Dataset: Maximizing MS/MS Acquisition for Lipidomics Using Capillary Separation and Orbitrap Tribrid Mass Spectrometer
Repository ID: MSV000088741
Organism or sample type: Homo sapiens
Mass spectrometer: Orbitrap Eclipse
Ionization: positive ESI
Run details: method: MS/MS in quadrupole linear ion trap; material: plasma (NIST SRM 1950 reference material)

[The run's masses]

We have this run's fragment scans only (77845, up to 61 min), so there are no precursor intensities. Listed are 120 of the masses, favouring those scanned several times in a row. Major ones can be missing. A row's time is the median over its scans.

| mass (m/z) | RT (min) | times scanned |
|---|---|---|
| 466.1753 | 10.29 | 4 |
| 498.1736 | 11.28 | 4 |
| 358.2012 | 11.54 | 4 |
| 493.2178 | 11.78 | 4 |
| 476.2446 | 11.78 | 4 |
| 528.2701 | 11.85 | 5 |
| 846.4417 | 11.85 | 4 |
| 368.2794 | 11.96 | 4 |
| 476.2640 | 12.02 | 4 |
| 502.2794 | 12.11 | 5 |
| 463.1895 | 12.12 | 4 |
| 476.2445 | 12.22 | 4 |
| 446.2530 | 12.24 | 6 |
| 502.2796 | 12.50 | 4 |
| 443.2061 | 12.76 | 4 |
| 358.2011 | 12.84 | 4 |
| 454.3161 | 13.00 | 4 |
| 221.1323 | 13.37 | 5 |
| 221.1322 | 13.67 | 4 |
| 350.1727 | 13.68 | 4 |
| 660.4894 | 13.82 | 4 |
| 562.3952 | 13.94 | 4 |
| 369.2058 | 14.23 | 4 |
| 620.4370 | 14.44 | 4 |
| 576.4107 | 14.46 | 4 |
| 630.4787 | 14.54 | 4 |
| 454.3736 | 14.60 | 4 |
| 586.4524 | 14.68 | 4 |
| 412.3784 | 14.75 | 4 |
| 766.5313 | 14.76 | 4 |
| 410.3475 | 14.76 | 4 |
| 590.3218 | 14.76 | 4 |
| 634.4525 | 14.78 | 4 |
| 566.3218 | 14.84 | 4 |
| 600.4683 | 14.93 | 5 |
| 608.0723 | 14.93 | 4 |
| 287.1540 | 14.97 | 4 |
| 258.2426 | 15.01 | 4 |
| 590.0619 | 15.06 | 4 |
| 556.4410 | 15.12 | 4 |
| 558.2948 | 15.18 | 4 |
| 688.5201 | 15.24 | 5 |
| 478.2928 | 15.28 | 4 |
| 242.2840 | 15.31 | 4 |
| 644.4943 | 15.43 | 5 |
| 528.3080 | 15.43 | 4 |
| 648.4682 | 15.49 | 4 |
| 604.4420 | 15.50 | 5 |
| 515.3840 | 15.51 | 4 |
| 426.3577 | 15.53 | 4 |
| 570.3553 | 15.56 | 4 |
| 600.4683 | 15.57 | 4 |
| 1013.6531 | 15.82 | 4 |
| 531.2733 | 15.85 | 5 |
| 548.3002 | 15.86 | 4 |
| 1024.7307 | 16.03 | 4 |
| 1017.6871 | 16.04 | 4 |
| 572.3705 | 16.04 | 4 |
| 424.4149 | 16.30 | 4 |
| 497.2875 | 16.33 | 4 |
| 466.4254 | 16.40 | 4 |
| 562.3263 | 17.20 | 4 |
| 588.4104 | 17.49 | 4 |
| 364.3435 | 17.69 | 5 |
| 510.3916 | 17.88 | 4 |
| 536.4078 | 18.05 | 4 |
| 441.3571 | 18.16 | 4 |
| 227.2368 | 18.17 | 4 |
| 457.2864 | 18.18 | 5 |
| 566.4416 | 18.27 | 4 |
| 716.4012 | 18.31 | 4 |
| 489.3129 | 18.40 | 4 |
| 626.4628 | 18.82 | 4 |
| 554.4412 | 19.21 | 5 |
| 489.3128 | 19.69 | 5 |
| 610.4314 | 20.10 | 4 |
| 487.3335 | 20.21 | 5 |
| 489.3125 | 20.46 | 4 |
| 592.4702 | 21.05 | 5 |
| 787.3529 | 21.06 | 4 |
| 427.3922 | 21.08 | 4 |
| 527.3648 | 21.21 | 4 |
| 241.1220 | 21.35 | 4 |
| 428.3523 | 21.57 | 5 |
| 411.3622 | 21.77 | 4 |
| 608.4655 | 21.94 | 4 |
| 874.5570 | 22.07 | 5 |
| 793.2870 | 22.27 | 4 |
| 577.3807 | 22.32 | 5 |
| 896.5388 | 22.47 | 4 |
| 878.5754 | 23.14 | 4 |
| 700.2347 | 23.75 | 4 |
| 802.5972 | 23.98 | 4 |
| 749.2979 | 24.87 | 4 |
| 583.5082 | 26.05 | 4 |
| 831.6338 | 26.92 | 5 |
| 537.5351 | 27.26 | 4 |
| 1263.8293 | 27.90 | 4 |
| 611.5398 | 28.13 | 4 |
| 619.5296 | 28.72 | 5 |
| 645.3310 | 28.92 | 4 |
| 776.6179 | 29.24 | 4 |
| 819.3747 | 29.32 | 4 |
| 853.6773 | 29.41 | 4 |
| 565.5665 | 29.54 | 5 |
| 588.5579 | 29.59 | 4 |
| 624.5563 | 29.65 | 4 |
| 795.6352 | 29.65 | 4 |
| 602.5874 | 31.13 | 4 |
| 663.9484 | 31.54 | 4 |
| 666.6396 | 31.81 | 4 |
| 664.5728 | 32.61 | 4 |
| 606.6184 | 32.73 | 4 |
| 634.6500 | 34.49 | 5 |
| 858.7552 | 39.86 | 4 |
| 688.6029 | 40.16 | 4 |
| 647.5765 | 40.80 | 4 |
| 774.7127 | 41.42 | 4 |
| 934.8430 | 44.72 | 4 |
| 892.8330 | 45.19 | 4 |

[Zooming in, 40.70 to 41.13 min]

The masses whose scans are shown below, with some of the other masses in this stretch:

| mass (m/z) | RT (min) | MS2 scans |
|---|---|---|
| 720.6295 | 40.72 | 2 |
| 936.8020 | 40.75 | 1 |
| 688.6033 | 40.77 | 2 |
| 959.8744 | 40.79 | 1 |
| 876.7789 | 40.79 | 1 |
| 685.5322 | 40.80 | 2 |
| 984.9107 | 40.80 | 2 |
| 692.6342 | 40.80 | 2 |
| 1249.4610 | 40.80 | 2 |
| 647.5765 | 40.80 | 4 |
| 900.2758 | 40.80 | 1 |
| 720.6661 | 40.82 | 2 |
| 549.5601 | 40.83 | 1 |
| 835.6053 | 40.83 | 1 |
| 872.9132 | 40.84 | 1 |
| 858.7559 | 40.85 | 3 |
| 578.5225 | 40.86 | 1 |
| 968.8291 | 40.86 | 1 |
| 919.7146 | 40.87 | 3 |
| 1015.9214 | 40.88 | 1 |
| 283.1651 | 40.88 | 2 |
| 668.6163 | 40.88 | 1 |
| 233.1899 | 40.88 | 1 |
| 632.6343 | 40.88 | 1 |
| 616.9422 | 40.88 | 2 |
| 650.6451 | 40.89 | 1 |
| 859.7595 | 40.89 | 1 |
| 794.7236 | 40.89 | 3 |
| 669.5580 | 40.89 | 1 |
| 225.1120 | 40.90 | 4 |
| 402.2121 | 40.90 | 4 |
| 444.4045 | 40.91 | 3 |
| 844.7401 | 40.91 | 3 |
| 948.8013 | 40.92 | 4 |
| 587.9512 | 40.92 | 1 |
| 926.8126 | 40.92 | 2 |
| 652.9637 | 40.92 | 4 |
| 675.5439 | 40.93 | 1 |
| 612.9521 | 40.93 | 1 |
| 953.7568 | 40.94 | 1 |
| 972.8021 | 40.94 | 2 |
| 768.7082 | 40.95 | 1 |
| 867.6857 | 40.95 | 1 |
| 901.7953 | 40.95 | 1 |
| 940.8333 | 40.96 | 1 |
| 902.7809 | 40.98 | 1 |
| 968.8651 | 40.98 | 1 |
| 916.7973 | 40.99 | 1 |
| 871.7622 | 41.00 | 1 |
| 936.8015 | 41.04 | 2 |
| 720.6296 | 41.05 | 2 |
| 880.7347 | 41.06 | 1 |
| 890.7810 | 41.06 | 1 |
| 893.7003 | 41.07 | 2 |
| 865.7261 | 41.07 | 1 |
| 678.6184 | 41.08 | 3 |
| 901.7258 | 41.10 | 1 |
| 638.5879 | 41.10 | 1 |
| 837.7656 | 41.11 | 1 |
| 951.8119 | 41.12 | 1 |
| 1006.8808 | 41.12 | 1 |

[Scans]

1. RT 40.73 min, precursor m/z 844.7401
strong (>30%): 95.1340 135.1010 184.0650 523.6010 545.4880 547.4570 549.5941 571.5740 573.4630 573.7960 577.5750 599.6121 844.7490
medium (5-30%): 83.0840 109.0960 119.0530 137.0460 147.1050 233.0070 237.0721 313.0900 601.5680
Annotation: Best ion formula, uncertain: C53H98NO6+.

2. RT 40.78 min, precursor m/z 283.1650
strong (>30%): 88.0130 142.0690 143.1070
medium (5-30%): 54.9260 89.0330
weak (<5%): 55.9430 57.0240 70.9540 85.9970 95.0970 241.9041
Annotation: Best ion formula, uncertain: C14H23N2O4+. A better scan would help confirm this. Much of the strong signal is not assigned to this ion.

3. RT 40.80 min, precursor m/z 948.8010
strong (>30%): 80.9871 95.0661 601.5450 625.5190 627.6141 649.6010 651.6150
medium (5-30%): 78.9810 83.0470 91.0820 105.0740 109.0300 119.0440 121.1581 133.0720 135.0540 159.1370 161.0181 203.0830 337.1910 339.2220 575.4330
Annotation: Ion formula C59H107NNaO6+; adduct and structure open. Another ion of the same compound would help confirm this.

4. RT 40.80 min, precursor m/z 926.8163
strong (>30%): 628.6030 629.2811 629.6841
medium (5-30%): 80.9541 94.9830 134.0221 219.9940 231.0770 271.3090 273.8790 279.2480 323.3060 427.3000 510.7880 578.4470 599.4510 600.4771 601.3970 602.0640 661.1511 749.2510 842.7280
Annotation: Ion formula C59H108NO6+; adduct and structure open. Much of the strong signal is not assigned to this ion.

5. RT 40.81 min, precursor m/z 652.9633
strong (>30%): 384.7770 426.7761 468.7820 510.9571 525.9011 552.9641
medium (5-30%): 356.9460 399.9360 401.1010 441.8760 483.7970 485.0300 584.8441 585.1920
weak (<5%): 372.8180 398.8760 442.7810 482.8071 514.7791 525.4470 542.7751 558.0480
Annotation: Reads as inorganic or metal-containing ion. Confidence 0.65.

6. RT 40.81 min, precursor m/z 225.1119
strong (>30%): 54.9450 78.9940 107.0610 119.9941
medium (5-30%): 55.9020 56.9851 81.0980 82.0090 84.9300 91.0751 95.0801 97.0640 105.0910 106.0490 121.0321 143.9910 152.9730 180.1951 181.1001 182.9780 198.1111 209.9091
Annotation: Ion formula C12H17O4+; adduct and structure open. A better scan would help confirm this. Much of the strong signal is not assigned to this ion.

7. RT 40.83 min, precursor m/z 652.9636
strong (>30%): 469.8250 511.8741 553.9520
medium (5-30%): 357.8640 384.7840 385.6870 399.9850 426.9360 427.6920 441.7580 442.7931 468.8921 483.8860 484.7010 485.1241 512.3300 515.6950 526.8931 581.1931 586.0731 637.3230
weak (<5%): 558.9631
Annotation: Reads as inorganic or metal-containing ion. Confidence 0.65.

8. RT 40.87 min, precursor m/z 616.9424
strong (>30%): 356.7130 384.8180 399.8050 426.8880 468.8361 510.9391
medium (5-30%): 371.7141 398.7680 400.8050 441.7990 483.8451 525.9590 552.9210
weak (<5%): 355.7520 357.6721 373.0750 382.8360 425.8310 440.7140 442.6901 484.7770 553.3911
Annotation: Reads as inorganic or metal-containing ion. Confidence 0.65.

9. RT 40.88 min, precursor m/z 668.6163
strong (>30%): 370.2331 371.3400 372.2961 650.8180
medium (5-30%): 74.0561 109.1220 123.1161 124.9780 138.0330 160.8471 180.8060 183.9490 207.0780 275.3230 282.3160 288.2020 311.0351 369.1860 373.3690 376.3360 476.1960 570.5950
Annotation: No confident formula. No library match.

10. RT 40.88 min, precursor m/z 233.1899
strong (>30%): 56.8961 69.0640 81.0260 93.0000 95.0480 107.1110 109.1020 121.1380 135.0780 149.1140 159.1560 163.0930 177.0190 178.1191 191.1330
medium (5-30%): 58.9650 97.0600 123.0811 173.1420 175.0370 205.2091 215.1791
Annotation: Best ion formula, uncertain: C16H25O+. Much of the strong signal is not assigned to this ion.

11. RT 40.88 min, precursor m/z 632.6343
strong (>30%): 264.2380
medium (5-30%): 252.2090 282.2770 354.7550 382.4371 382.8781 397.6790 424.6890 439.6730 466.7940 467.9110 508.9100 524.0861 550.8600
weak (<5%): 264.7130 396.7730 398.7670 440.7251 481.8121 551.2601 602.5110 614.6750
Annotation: Best ion formula, uncertain: C42H82NO2+. A better scan would help confirm this. Much of the strong signal is not assigned to this ion.

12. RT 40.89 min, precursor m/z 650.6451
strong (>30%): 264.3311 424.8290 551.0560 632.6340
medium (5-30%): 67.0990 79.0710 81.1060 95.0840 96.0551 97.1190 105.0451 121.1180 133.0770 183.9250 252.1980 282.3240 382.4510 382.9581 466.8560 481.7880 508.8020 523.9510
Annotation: Best ion formula, uncertain: C42H84NO3+. Much of the strong signal is not assigned to this ion.

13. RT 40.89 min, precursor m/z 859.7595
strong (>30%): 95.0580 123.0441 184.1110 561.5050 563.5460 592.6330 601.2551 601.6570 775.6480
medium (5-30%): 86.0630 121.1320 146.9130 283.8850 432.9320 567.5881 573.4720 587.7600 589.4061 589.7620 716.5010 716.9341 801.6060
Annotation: Best ion formula, uncertain: C54H100NO6+. The selected precursor is its M+1 isotope peak.

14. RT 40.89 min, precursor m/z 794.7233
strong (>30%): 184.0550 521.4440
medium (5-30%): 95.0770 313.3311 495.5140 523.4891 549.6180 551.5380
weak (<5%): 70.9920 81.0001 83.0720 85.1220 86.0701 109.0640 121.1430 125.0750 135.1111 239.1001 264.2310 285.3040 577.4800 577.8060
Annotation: Best ion formula, uncertain: C49H96NO6+.

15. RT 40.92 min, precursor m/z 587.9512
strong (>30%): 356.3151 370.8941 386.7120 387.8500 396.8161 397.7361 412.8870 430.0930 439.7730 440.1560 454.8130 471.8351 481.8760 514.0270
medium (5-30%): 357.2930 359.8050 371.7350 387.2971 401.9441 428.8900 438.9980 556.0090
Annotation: Reads as inorganic or metal-containing ion. Confidence 0.65.

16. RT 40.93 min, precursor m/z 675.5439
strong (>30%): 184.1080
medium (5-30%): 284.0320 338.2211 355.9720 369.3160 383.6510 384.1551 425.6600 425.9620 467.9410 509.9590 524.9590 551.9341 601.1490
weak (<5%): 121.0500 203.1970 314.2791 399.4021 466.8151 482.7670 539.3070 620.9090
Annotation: Best ion formula, uncertain: C37H76N2O6P+. Confidence 0.58.

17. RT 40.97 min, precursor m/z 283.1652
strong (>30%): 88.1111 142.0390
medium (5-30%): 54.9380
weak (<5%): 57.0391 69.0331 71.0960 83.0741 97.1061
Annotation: Best ion formula, uncertain: C14H23N2O4+. A better scan would help confirm this. Much of the strong signal is not assigned to this ion.

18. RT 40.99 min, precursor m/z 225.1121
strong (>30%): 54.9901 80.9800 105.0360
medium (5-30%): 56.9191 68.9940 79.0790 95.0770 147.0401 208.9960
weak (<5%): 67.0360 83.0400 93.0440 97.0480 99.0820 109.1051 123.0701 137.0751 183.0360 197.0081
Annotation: Ion formula C12H17O4+; adduct and structure open. A better scan would help confirm this.

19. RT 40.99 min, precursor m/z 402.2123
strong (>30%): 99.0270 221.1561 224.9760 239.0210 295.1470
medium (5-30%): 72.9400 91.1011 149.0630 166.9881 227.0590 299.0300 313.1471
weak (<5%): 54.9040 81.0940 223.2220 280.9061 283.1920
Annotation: Reads as siloxane background ion. A better scan would help confirm this. Confidence 0.93.

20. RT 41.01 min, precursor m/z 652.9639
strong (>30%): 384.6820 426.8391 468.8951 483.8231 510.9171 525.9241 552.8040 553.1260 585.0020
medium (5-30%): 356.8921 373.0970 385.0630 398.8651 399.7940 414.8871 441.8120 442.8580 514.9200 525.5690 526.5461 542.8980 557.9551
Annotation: Reads as inorganic or metal-containing ion. Confidence 0.65.

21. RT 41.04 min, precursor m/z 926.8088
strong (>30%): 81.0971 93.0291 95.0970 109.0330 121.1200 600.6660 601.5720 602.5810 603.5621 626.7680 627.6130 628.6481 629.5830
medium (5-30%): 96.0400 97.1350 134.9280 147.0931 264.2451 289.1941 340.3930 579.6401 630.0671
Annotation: Best ion formula, uncertain: C59H106NO6+. The selected precursor is its M+2 isotope peak.

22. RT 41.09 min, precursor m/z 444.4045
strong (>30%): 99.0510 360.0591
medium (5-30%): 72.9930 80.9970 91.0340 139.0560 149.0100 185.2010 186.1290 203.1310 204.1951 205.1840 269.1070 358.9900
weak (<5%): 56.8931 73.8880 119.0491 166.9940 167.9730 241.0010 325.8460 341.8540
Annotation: Best ion formula, uncertain: C26H54NO4+. Much of the strong signal is not assigned to this ion.

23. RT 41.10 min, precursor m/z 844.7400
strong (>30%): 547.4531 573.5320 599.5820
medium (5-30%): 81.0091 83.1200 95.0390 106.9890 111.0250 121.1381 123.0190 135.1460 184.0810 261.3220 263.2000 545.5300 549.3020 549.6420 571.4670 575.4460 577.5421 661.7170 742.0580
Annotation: Best ion formula, uncertain: C53H98NO6+.

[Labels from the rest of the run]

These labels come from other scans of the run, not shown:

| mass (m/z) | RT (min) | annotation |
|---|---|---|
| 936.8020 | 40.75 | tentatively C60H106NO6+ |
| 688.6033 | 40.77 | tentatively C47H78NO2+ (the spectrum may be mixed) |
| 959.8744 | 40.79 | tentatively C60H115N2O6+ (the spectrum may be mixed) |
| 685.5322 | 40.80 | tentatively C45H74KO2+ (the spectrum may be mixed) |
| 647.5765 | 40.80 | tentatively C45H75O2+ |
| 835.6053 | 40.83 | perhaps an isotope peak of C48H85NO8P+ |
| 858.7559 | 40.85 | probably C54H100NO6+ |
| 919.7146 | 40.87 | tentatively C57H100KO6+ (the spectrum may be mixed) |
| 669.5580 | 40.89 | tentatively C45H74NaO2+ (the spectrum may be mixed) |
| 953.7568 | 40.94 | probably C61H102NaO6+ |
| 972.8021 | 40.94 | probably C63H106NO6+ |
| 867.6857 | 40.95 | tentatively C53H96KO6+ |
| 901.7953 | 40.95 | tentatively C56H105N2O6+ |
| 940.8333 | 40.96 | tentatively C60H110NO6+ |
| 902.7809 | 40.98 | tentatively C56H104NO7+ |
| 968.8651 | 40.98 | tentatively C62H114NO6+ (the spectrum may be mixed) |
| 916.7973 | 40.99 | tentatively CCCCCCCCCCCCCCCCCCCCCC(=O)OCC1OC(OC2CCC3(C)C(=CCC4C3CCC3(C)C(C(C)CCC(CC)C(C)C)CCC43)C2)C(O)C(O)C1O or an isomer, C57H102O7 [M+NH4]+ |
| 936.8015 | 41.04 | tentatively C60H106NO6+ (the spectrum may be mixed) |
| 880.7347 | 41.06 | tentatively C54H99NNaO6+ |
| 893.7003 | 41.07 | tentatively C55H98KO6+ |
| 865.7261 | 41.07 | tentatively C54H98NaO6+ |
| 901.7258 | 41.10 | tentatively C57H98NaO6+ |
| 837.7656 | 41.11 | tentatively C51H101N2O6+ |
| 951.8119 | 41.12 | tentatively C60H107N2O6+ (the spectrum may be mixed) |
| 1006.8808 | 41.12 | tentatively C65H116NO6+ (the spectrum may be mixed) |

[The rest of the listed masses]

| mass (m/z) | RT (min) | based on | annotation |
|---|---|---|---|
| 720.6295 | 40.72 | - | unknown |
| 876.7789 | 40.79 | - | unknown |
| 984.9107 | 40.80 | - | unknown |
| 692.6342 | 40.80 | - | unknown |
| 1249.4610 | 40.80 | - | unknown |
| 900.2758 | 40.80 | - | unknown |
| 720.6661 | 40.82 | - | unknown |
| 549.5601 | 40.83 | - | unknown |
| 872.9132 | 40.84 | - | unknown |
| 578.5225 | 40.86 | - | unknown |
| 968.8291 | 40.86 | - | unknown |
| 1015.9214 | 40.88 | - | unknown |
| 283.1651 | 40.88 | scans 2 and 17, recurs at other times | tentatively C14H23N2O4+ (the spectrum may be mixed) (perhaps background, or a peak's tail) |
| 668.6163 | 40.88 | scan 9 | unknown |
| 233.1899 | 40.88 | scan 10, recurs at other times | tentatively C16H25O+ (the spectrum may be mixed) (perhaps background, or a peak's tail) |
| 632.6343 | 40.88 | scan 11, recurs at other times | tentatively C42H82NO2+ (the spectrum may be mixed) (perhaps background, or a peak's tail) |
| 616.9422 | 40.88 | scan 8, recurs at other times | probably an inorganic or metal-containing ion (perhaps background, or a peak's tail) |
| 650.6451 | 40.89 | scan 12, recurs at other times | tentatively C42H84NO3+ (the spectrum may be mixed) (perhaps background, or a peak's tail) |
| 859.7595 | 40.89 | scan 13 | perhaps an isotope peak of C54H100NO6+ |
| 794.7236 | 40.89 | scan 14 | tentatively C49H96NO6+ |
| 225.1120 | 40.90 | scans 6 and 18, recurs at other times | probably C12H17O4+ (the spectrum may be mixed) (perhaps background, or a peak's tail) |
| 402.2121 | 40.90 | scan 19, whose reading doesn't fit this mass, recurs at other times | unknown (perhaps background, or a peak's tail) |
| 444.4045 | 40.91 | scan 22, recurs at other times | tentatively C26H54NO4+ (the spectrum may be mixed) (perhaps background, or a peak's tail) |
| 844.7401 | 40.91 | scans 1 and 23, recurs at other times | tentatively C53H98NO6+ (perhaps background, or a peak's tail) |
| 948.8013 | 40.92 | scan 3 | probably C59H107NNaO6+ |
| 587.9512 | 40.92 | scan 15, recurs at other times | probably an inorganic or metal-containing ion (perhaps background, or a peak's tail) |
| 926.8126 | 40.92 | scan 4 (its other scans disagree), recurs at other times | probably C59H108NO6+ (the spectrum may be mixed) (perhaps background, or a peak's tail) |
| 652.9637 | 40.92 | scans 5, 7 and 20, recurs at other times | probably an inorganic or metal-containing ion (perhaps background, or a peak's tail) |
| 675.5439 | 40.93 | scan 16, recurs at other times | tentatively C37H76N2O6P+ (perhaps background, or a peak's tail) |
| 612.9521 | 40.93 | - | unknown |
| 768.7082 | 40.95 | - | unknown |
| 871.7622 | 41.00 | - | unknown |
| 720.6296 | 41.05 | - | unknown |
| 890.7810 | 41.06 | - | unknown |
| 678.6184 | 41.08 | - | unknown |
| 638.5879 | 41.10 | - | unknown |